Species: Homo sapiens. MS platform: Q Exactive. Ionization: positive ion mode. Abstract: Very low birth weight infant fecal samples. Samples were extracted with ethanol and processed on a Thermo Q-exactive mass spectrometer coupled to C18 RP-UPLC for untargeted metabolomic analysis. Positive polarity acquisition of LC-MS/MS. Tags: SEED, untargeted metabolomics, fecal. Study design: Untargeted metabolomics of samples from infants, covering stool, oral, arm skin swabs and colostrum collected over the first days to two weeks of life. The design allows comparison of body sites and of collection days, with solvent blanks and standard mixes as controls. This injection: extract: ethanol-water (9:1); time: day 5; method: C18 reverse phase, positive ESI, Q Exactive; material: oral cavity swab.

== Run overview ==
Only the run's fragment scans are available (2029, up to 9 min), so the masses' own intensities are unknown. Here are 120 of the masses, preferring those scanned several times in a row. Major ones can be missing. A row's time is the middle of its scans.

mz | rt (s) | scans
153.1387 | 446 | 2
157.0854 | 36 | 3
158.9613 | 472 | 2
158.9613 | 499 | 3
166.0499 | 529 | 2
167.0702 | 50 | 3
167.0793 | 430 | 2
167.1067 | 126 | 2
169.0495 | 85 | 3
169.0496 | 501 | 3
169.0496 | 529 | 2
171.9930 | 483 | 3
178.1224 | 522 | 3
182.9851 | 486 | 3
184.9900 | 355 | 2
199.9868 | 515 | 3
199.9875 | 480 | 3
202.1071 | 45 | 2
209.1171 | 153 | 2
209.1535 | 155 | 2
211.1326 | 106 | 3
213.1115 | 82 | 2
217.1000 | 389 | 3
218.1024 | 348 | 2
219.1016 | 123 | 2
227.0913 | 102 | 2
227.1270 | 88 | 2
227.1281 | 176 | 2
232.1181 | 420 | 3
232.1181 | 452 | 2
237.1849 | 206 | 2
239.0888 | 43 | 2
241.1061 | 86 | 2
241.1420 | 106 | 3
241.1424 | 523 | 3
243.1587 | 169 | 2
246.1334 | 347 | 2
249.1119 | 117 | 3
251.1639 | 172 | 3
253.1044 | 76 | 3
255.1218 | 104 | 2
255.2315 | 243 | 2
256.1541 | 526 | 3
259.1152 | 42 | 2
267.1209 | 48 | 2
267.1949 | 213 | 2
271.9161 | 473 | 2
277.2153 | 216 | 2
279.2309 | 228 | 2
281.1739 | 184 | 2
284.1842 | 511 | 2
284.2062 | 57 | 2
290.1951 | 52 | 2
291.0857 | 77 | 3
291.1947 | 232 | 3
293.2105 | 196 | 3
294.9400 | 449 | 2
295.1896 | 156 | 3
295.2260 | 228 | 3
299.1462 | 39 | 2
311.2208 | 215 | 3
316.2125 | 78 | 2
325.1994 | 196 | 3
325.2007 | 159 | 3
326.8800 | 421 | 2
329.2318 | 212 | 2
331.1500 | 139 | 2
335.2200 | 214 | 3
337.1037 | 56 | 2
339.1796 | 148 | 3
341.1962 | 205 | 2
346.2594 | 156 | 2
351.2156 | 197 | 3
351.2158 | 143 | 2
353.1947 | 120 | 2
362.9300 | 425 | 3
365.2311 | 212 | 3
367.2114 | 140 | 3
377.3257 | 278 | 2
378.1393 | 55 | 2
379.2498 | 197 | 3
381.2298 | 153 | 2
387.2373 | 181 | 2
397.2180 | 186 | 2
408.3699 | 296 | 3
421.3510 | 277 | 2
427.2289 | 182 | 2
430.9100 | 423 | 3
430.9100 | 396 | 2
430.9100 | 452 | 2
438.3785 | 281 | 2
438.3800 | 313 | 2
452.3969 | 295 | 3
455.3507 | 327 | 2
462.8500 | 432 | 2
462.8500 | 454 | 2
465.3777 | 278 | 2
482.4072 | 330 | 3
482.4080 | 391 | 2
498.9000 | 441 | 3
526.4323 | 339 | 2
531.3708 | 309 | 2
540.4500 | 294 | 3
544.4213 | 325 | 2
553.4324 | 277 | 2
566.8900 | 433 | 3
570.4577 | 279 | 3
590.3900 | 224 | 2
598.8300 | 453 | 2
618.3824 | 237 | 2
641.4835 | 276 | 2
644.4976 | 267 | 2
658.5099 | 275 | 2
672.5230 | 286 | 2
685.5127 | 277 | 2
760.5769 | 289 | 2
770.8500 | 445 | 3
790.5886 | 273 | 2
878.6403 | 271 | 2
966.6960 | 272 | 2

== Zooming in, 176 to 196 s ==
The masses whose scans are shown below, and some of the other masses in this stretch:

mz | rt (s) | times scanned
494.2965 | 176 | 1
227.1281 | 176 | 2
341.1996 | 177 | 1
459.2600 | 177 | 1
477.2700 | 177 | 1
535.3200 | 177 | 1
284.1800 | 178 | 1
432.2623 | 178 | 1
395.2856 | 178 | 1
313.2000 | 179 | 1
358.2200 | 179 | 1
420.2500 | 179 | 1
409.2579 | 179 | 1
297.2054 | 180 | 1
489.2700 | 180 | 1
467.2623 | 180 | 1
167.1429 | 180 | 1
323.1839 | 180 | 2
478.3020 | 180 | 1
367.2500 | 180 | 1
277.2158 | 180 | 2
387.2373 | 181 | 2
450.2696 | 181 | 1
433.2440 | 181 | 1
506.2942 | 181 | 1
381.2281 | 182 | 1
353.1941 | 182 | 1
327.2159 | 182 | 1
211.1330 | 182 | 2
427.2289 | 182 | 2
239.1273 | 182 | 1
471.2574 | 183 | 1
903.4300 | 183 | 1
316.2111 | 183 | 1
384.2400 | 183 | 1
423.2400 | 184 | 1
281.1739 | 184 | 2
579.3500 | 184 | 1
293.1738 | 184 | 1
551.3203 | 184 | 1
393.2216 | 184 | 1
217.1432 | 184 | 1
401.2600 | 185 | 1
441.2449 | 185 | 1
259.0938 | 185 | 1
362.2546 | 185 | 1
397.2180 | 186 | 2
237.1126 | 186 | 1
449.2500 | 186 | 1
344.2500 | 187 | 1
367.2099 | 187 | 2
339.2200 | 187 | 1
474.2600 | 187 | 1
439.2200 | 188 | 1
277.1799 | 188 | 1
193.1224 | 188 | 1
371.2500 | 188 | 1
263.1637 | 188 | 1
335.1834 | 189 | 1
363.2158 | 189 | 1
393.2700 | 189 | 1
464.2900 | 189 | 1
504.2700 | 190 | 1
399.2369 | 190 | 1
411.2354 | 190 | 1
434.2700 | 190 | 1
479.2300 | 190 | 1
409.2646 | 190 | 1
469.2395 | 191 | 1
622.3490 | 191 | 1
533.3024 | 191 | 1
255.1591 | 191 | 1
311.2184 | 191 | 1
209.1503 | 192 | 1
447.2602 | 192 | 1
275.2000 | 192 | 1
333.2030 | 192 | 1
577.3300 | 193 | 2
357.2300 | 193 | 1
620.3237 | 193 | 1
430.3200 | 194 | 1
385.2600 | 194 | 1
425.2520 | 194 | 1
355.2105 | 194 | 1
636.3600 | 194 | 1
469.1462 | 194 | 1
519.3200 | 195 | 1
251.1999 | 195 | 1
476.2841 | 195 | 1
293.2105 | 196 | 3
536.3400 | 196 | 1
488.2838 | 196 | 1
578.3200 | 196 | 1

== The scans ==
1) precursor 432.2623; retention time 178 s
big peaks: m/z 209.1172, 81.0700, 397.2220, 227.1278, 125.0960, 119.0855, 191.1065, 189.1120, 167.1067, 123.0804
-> C21H38NO8+; most likely C21H34O8 as [M+NH4]+. No structure assigned. Confidence 0.97.
Annotated peaks: m/z 81.0700 C6H9+; m/z 119.0855 C9H11+; m/z 167.1067 C10H15O2+; m/z 189.1120 C9H17O4+; m/z 191.1065 C12H15O2+; m/z 209.1172 C12H17O3+; m/z 227.1278 C12H19O4+; m/z 397.2220 C21H33O7+ (H2O + NH3 lost)

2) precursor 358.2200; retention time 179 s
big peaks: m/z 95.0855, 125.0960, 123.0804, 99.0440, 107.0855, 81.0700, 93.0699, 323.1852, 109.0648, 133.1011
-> C18H32NO6+; most likely C18H28O6 as [M+NH4]+. No structure assigned. Confidence 0.96.
Annotated peaks: m/z 81.0700 C6H9+; m/z 93.0699 C7H9+; m/z 95.0855 C7H11+; m/z 99.0440 C5H7O2+; m/z 107.0855 C8H11+; m/z 109.0648 C7H9O+; m/z 133.1011 C10H13+; m/z 323.1852 C18H27O5+ (H2O + NH3 lost)

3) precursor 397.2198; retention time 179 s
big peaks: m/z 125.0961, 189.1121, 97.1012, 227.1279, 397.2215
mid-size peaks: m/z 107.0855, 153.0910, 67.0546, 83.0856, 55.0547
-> Fragments with one fitting formula: 107.0855 C8H11+, 97.1012 C7H13+, 83.0856 C6H11+, 67.0546 C5H7+, 55.0547 C4H7+. Formula candidates: C21H33O7+ 0.25. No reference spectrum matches. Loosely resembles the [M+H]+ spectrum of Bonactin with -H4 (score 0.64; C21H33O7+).

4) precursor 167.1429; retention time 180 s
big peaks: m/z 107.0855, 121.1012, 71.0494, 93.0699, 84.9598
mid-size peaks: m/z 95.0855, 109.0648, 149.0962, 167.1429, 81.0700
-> Ion formula C11H19O+; adduct and structure open. Confidence 1.00.
Annotated peaks: m/z 71.0494 C4H7O+ (C7H12 lost); m/z 81.0700 C6H9+ (C5H10O lost); m/z 93.0699 C7H9+ (C4H10O lost); m/z 95.0855 C7H11+ (C4H8O lost); m/z 107.0855 C8H11+ (C3H8O lost); m/z 109.0648 C7H9O+ (C4H10 lost); m/z 167.1429 precursor

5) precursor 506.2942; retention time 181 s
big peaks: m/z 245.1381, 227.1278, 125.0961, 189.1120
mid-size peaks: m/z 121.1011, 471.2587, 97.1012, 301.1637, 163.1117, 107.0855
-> Best ion formula, uncertain: C24H44NO10+. Confidence 0.88.
Annotated peaks: m/z 97.1012 C7H13+; m/z 107.0855 C8H11+; m/z 163.1117 C11H15O+; m/z 189.1120 C9H17O4+; m/z 227.1278 C12H19O4+; m/z 245.1381 C12H21O5+; m/z 301.1637 C15H25O6+; m/z 471.2587 C24H39O9+ (H2O + NH3 lost)

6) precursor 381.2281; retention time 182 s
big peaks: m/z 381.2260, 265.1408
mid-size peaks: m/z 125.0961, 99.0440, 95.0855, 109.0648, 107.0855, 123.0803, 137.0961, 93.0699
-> Best ion formula, uncertain: C21H33O6+. A better scan would help confirm this. Confidence 0.82.
Annotated peaks: m/z 93.0699 C7H9+; m/z 95.0855 C7H11+; m/z 99.0440 C5H7O2+; m/z 107.0855 C8H11+; m/z 109.0648 C7H9O+; m/z 137.0961 C9H13O+; m/z 381.2260 precursor

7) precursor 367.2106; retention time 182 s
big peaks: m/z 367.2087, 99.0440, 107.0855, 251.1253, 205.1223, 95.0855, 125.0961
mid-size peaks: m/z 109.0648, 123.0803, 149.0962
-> C20H31O6+; most likely C20H30O6 as [M+H]+. No structure assigned. A better scan would help confirm this. Confidence 0.77.
Annotated peaks: m/z 95.0855 C7H11+; m/z 99.0440 C5H7O2+; m/z 107.0855 C8H11+; m/z 109.0648 C7H9O+; m/z 149.0962 C10H13O+; m/z 205.1223 C13H17O2+; m/z 367.2087 precursor

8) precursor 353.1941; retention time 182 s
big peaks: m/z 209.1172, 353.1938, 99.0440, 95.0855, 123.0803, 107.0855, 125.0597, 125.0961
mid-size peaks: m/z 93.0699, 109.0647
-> C19H29O6+; most likely C19H28O6 as [M+H]+. No structure assigned. Confidence 0.78.
Annotated peaks: m/z 93.0699 C7H9+; m/z 95.0855 C7H11+; m/z 99.0440 C5H7O2+; m/z 107.0855 C8H11+; m/z 109.0647 C7H9O+; m/z 125.0597 C7H9O2+; m/z 209.1172 C12H17O3+; m/z 353.1938 precursor

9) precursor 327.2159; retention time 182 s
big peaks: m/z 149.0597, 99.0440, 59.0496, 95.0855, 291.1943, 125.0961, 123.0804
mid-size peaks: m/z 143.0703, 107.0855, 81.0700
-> C18H31O5+; most likely C18H30O5 as [M+H]+. No structure assigned. Confidence 0.87.
Annotated peaks: m/z 59.0496 C3H7O+; m/z 81.0700 C6H9+; m/z 95.0855 C7H11+; m/z 99.0440 C5H7O2+; m/z 107.0855 C8H11+; m/z 143.0703 C7H11O3+; m/z 149.0597 C9H9O2+; m/z 291.1943 C18H27O3+ (2 H2O lost)

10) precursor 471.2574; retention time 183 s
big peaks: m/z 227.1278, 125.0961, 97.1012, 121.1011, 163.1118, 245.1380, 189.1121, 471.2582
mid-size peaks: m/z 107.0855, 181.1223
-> C24H39O9+; most likely C24H38O9 as [M+H]+. No structure assigned. Confidence 0.77.
Annotated peaks: m/z 97.1012 C7H13+; m/z 107.0855 C8H11+; m/z 163.1118 C11H15O+; m/z 181.1223 C11H17O2+; m/z 189.1121 C9H17O4+; m/z 227.1278 C12H19O4+; m/z 245.1380 C12H21O5+; m/z 471.2582 precursor

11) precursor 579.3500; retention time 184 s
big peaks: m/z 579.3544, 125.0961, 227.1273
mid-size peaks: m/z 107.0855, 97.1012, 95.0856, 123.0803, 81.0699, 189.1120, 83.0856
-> Fragments with one fitting formula: 107.0855 C8H11+, 97.1012 C7H13+, 95.0856 C7H11+, 83.0856 C6H11+, 81.0699 C6H9+. Formula candidates: C32H51O9+ 0.18. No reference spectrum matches.

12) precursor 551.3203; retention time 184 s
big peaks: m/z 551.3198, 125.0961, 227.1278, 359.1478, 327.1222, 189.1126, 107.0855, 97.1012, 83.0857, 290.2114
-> Fragments with one fitting formula: 107.0855 C8H11+, 97.1012 C7H13+, 83.0857 C6H11+. No confident formula. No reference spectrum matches.

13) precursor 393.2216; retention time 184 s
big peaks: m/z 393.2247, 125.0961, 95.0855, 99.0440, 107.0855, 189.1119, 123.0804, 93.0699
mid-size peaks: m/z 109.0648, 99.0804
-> Fragments with one fitting formula: 107.0855 C8H11+, 95.0855 C7H11+, 93.0699 C7H9+. Formula candidates: C17H33N2O8+ 0.14. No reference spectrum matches.

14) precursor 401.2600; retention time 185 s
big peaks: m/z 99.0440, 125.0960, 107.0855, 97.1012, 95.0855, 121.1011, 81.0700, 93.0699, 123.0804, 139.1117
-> Fragments with one fitting formula: 107.0855 C8H11+, 97.1012 C7H13+, 95.0855 C7H11+, 93.0699 C7H9+, 81.0700 C6H9+. No confident formula. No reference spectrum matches.

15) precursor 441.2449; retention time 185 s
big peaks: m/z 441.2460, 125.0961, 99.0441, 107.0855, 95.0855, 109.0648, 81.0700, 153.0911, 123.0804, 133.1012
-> Best ion formula, uncertain: C21H38NaO8+. This ion alone may not settle the call. Confidence 0.76.
Annotated peaks: m/z 81.0700 C6H9+; m/z 95.0855 C7H11+; m/z 99.0441 C5H7O2+; m/z 107.0855 C8H11+; m/z 109.0648 C7H9O+; m/z 133.1012 C10H13+; m/z 153.0911 C9H13O2+; m/z 441.2460 precursor

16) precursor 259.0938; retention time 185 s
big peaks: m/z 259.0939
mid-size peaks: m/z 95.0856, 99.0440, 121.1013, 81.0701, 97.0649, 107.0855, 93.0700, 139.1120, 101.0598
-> C13H16NaO4+; most likely C13H16O4 as [M+Na]+. No structure assigned. Confidence 0.90.
Annotated peaks: m/z 81.0701 C6H9+; m/z 93.0700 C7H9+; m/z 95.0856 C7H11+; m/z 97.0649 C6H9O+; m/z 99.0440 C5H7O2+; m/z 101.0598 C5H9O2+; m/z 107.0855 C8H11+; m/z 139.1120 C9H15O+; m/z 259.0939 precursor

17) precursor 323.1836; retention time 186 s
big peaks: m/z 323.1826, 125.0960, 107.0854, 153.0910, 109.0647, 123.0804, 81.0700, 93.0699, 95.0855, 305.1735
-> Elutes with scan 2, and together they fit one molecule, C18H28O6, as [M+NH4]+ there and [M+H-H2O]+ here. That would make the ion C18H27O5+.
Annotated peaks: m/z 81.0700 C6H9+; m/z 93.0699 C7H9+; m/z 95.0855 C7H11+; m/z 107.0854 C8H11+; m/z 109.0647 C7H9O+; m/z 153.0910 C9H13O2+; m/z 305.1735 C18H25O4+ (H2O lost); m/z 323.1826 precursor

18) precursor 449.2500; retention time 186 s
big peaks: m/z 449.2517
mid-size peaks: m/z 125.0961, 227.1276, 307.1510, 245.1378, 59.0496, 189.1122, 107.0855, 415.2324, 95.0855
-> C23H38NaO7+; most likely C23H38O7 as [M+Na]+. No structure assigned. Confidence 0.72.
Annotated peaks: m/z 59.0496 C3H7O+; m/z 95.0855 C7H11+; m/z 107.0855 C8H11+; m/z 189.1122 C9H17O4+; m/z 227.1276 C12H19O4+; m/z 245.1378 C12H21O5+; m/z 307.1510 C15H24NaO5+; m/z 449.2517 precursor

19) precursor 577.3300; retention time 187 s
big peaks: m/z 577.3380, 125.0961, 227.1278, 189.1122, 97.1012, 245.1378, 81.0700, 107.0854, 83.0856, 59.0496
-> Fragments with one fitting formula: 107.0854 C8H11+, 97.1012 C7H13+, 83.0856 C6H11+, 81.0700 C6H9+, 59.0496 C3H7O+. Formula candidates: C39H45O4+ 0.23. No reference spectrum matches.

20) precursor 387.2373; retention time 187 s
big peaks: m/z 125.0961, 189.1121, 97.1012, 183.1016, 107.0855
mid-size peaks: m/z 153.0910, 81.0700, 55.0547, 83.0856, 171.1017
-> Best ion formula, uncertain: C20H35O7+. Confidence 0.56.
Annotated peaks: m/z 55.0547 C4H7+; m/z 81.0700 C6H9+; m/z 83.0856 C6H11+; m/z 97.1012 C7H13+; m/z 107.0855 C8H11+; m/z 153.0910 C9H13O2+; m/z 171.1017 C9H15O3+; m/z 183.1016 C10H15O3+; m/z 189.1121 C9H17O4+

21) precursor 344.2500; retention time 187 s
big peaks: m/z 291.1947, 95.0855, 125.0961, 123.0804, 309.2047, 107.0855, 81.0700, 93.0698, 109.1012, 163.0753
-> Fragments with one fitting formula: 109.1012 C8H13+, 107.0855 C8H11+, 95.0855 C7H11+, 93.0698 C7H9+, 81.0700 C6H9+. No confident formula. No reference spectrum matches.

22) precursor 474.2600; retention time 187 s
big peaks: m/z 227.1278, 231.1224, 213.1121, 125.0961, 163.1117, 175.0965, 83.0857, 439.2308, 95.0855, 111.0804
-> Best ion formula, uncertain: C21H42NNaO7P+. The call may need more than this one scan. Confidence 0.64.
Annotated peaks: m/z 83.0857 C6H11+; m/z 95.0855 C7H11+; m/z 111.0804 C7H11O+; m/z 163.1117 C11H15O+; m/z 175.0965 C8H15O4+; m/z 213.1121 C11H17O4+; m/z 227.1278 C12H19O4+

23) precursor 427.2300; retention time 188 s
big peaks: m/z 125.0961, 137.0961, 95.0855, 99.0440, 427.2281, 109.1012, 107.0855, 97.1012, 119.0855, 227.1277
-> Best ion formula, uncertain: C20H36NaO8+. This ion alone may not settle the call. Confidence 0.73.
Annotated peaks: m/z 95.0855 C7H11+; m/z 97.1012 C7H13+; m/z 99.0440 C5H7O2+; m/z 107.0855 C8H11+; m/z 109.1012 C8H13+; m/z 119.0855 C9H11+; m/z 137.0961 C9H13O+; m/z 227.1277 C12H19O4+; m/z 427.2281 precursor

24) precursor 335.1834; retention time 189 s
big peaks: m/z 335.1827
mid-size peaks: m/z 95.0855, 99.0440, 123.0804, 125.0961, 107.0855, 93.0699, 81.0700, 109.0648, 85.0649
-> C17H28NaO5+; most likely C17H28O5 as [M+Na]+. No structure assigned. Confidence 0.77.
Annotated peaks: m/z 81.0700 C6H9+; m/z 85.0649 C5H9O+; m/z 93.0699 C7H9+; m/z 95.0855 C7H11+; m/z 99.0440 C5H7O2+; m/z 107.0855 C8H11+; m/z 109.0648 C7H9O+; m/z 335.1827 precursor

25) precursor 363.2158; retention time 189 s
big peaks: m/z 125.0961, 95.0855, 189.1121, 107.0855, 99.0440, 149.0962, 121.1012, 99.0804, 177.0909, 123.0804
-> Best ion formula, uncertain: C21H31O5+. Confidence 0.74.
Annotated peaks: m/z 95.0855 C7H11+; m/z 99.0440 C5H7O2+; m/z 99.0804 C6H11O+; m/z 107.0855 C8H11+; m/z 149.0962 C10H13O+; m/z 177.0909 C11H13O2+; m/z 189.1121 C9H17O4+

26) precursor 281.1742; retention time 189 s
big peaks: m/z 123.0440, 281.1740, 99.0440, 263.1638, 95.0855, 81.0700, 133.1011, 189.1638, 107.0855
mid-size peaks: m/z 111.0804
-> Ion formula C16H25O4+; adduct and structure open. A better scan would help confirm this. Confidence 0.95.
Annotated peaks: m/z 81.0700 C6H9+; m/z 95.0855 C7H11+; m/z 99.0440 C5H7O2+; m/z 107.0855 C8H11+; m/z 111.0804 C7H11O+; m/z 123.0440 C7H7O2+; m/z 133.1011 C10H13+; m/z 189.1638 C14H21+ (C2H4O4 lost); m/z 263.1638 C16H23O3+ (H2O lost); m/z 281.1740 precursor

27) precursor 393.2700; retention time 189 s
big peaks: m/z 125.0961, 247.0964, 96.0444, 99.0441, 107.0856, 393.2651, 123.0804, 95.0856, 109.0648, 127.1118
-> Fragments with one fitting formula: 107.0856 C8H11+, 95.0856 C7H11+. No confident formula. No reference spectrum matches.

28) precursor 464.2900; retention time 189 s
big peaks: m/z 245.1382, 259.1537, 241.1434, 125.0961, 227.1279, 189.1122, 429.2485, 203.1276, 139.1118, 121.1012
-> No confident formula. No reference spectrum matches.

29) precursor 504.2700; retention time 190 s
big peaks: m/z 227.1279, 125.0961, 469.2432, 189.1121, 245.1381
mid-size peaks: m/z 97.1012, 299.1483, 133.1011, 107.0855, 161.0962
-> Fragments with one fitting formula: 133.1011 C10H13+, 107.0855 C8H11+, 97.1012 C7H13+. No confident formula. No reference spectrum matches.

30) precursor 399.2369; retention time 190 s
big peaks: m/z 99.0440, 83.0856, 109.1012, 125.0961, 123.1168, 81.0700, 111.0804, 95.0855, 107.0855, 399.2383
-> Best ion formula, uncertain: C21H35O7+. Confidence 0.74.
Annotated peaks: m/z 81.0700 C6H9+; m/z 83.0856 C6H11+; m/z 95.0855 C7H11+; m/z 99.0440 C5H7O2+; m/z 107.0855 C8H11+; m/z 109.1012 C8H13+; m/z 111.0804 C7H11O+; m/z 123.1168 C9H15+; m/z 399.2383 precursor

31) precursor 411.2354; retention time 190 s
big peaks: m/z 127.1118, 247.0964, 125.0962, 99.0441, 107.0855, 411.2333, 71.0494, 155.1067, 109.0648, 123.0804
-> Fragments with one fitting formula: 107.0855 C8H11+. Formula candidates: C22H35O7+ 0.15. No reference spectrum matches. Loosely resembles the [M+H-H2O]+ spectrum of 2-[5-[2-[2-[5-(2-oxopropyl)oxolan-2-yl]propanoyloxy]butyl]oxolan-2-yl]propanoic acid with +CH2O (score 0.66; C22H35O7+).

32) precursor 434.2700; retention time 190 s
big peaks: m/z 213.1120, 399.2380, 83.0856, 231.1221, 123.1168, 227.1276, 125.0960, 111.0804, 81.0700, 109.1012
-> Fragments with one fitting formula: 123.1168 C9H15+, 109.1012 C8H13+, 83.0856 C6H11+, 81.0700 C6H9+. No confident formula. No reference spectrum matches.

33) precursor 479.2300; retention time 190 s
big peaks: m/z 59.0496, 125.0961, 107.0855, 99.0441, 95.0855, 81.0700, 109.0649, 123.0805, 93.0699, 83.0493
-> Fragments with one fitting formula: 107.0855 C8H11+, 95.0855 C7H11+, 93.0699 C7H9+, 81.0700 C6H9+, 59.0496 C3H7O+. Formula candidates: C25H35O9+ 0.12. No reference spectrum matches.

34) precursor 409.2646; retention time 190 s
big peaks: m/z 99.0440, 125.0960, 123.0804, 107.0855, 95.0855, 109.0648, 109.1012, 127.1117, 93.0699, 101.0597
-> Fragments with one fitting formula: 109.1012 C8H13+, 107.0855 C8H11+, 95.0855 C7H11+, 93.0699 C7H9+. No confident formula. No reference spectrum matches.

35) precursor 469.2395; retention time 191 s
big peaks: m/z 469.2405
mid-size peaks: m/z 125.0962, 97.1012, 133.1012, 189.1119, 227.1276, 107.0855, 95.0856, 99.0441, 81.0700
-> Best ion formula, uncertain: C22H38NaO9+.
Annotated peaks: m/z 81.0700 C6H9+; m/z 95.0856 C7H11+; m/z 97.1012 C7H13+; m/z 99.0441 C5H7O2+; m/z 107.0855 C8H11+; m/z 133.1012 C10H13+; m/z 189.1119 C9H17O4+; m/z 227.1276 C12H19O4+; m/z 469.2405 precursor

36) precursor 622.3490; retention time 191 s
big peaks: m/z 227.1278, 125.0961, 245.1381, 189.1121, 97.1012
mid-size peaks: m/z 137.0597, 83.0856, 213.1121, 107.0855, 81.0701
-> Fragments with one fitting formula: 107.0855 C8H11+, 97.1012 C7H13+, 83.0856 C6H11+, 81.0701 C6H9+. No confident formula. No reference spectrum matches.

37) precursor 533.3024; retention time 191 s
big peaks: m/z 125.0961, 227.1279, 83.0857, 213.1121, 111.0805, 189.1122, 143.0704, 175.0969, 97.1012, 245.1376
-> Fragments with one fitting formula: 97.1012 C7H13+, 83.0857 C6H11+. Formula candidates: C30H46O6P+ 0.30; C29H45N2O5S+ 0.11. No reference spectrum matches.

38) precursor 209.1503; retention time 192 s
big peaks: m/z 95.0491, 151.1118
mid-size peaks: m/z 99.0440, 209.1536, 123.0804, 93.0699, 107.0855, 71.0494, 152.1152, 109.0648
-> No confident formula. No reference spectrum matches.

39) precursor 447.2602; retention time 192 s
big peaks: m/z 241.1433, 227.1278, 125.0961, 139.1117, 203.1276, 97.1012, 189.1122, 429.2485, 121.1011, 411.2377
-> Best ion formula, uncertain: C22H39O9+.
Annotated peaks: m/z 97.1012 C7H13+; m/z 139.1117 C9H15O+; m/z 189.1122 C9H17O4+; m/z 203.1276 C10H19O4+; m/z 227.1278 C12H19O4+; m/z 241.1433 C13H21O4+; m/z 411.2377 C22H35O7+ (2 H2O lost); m/z 429.2485 C22H37O8+ (H2O lost)

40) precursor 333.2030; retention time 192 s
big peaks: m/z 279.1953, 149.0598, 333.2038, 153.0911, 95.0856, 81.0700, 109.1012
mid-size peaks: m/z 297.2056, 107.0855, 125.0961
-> Ion formula C18H30NaO4+; adduct and structure open. This ion alone may not settle the call. Confidence 0.98.
Annotated peaks: m/z 81.0700 C6H9+; m/z 95.0856 C7H11+; m/z 107.0855 C8H11+; m/z 109.1012 C8H13+; m/z 149.0598 C9H9O2+; m/z 153.0911 C9H13O2+; m/z 279.1953 C17H27O3+ (CH3NaO lost); m/z 333.2038 precursor

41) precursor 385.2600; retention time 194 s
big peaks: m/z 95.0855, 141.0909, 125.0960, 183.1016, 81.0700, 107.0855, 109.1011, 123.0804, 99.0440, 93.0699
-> Ion formula C21H37O6+; adduct and structure open. This ion alone may not settle the call. Confidence 0.95.
Annotated peaks: m/z 81.0700 C6H9+; m/z 93.0699 C7H9+; m/z 95.0855 C7H11+; m/z 99.0440 C5H7O2+; m/z 107.0855 C8H11+; m/z 109.1011 C8H13+; m/z 141.0909 C8H13O2+; m/z 183.1016 C10H15O3+

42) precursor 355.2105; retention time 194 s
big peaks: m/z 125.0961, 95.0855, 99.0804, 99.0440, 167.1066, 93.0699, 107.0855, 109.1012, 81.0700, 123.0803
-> C19H31O6+; most likely C19H30O6 as [M+H]+. No structure assigned. Confidence 0.77.
Annotated peaks: m/z 81.0700 C6H9+; m/z 93.0699 C7H9+; m/z 95.0855 C7H11+; m/z 99.0440 C5H7O2+; m/z 99.0804 C6H11O+; m/z 107.0855 C8H11+; m/z 109.1012 C8H13+; m/z 167.1066 C10H15O2+

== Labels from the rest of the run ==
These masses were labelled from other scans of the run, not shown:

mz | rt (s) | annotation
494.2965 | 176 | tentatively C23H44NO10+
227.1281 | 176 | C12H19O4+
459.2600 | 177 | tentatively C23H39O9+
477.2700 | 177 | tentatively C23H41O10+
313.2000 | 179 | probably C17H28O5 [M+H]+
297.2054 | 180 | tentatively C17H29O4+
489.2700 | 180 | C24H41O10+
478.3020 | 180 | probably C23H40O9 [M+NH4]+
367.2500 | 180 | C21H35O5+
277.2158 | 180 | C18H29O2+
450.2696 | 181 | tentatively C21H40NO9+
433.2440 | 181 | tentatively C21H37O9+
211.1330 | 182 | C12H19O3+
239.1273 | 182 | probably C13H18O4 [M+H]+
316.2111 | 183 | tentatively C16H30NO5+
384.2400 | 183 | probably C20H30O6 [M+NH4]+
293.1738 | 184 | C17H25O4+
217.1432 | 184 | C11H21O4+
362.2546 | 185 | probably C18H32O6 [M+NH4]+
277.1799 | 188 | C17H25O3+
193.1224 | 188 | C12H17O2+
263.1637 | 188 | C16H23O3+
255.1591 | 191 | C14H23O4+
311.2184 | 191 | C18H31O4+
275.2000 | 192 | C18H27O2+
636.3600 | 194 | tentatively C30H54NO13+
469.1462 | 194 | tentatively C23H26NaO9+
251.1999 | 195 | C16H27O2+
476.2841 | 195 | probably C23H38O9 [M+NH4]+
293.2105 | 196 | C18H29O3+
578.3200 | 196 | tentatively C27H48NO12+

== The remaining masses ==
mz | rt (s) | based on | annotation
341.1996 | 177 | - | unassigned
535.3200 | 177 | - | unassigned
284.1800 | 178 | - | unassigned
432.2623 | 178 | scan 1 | probably C21H34O8 [M+NH4]+
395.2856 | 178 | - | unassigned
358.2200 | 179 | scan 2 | probably C18H28O6 [M+NH4]+
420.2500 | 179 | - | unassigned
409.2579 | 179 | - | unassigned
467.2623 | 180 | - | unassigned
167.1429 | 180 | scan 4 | C11H19O+
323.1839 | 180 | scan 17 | probably C18H27O5+
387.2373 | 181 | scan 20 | tentatively C20H35O7+
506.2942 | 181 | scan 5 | tentatively C24H44NO10+
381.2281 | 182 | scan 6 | tentatively C21H33O6+
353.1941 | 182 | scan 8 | probably C19H28O6 [M+H]+
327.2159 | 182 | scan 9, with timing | probably [M+H-H2O]+ of the molecule that gives 362.2546 (C18H32O6)
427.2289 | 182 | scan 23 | tentatively C20H36NaO8+
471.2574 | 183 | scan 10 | probably C24H38O9 [M+H]+
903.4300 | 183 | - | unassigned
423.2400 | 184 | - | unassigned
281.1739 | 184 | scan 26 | probably C16H25O4+
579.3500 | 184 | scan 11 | unassigned
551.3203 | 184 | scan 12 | unassigned
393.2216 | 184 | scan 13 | unassigned
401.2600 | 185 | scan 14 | unassigned
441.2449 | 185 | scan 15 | tentatively C21H38NaO8+
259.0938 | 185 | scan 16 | probably C13H16O4 [M+Na]+
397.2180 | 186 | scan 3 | unassigned
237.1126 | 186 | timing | probably [M+H]+ of the molecule that gives 259.0938 (C13H16O4)
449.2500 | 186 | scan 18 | probably C23H38O7 [M+Na]+
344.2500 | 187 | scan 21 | unassigned
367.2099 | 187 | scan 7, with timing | probably C20H30O6 [M+H]+, though it may just be [M+Na]+ of the molecule that gives 362.2546 (C18H32O6)
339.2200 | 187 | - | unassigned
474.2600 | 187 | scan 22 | tentatively C21H42NNaO7P+
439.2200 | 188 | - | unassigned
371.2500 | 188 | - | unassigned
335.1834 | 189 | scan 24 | probably C17H28O5 [M+Na]+
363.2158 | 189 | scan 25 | tentatively C21H31O5+
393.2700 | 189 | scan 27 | unassigned
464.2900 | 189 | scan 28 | unassigned
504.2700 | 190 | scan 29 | unassigned
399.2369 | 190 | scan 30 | tentatively C21H35O7+
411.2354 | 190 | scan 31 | unassigned
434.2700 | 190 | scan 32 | unassigned
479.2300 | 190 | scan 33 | unassigned
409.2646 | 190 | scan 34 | unassigned
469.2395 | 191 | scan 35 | tentatively C22H38NaO9+
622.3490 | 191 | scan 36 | unassigned
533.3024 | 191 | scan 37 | unassigned
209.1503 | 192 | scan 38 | unassigned
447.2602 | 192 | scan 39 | tentatively C22H39O9+
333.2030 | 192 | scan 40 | probably C18H30NaO4+
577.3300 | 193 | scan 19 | unassigned
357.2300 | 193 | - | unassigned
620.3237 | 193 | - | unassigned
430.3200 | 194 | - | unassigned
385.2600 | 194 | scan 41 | probably C21H37O6+
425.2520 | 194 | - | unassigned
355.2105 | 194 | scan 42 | probably C19H30O6 [M+H]+
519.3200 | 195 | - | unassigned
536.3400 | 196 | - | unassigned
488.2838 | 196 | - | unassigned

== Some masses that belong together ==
- At 185 s, 2 masses probably come from one molecule, C13H16O4: 259.0938 [M+Na]+ and 237.1126 [M+H]+.
- At 185 s, 2 masses probably come from one molecule, C18H32O6: 362.2546 [M+NH4]+ and 327.2159 [M+H-H2O]+.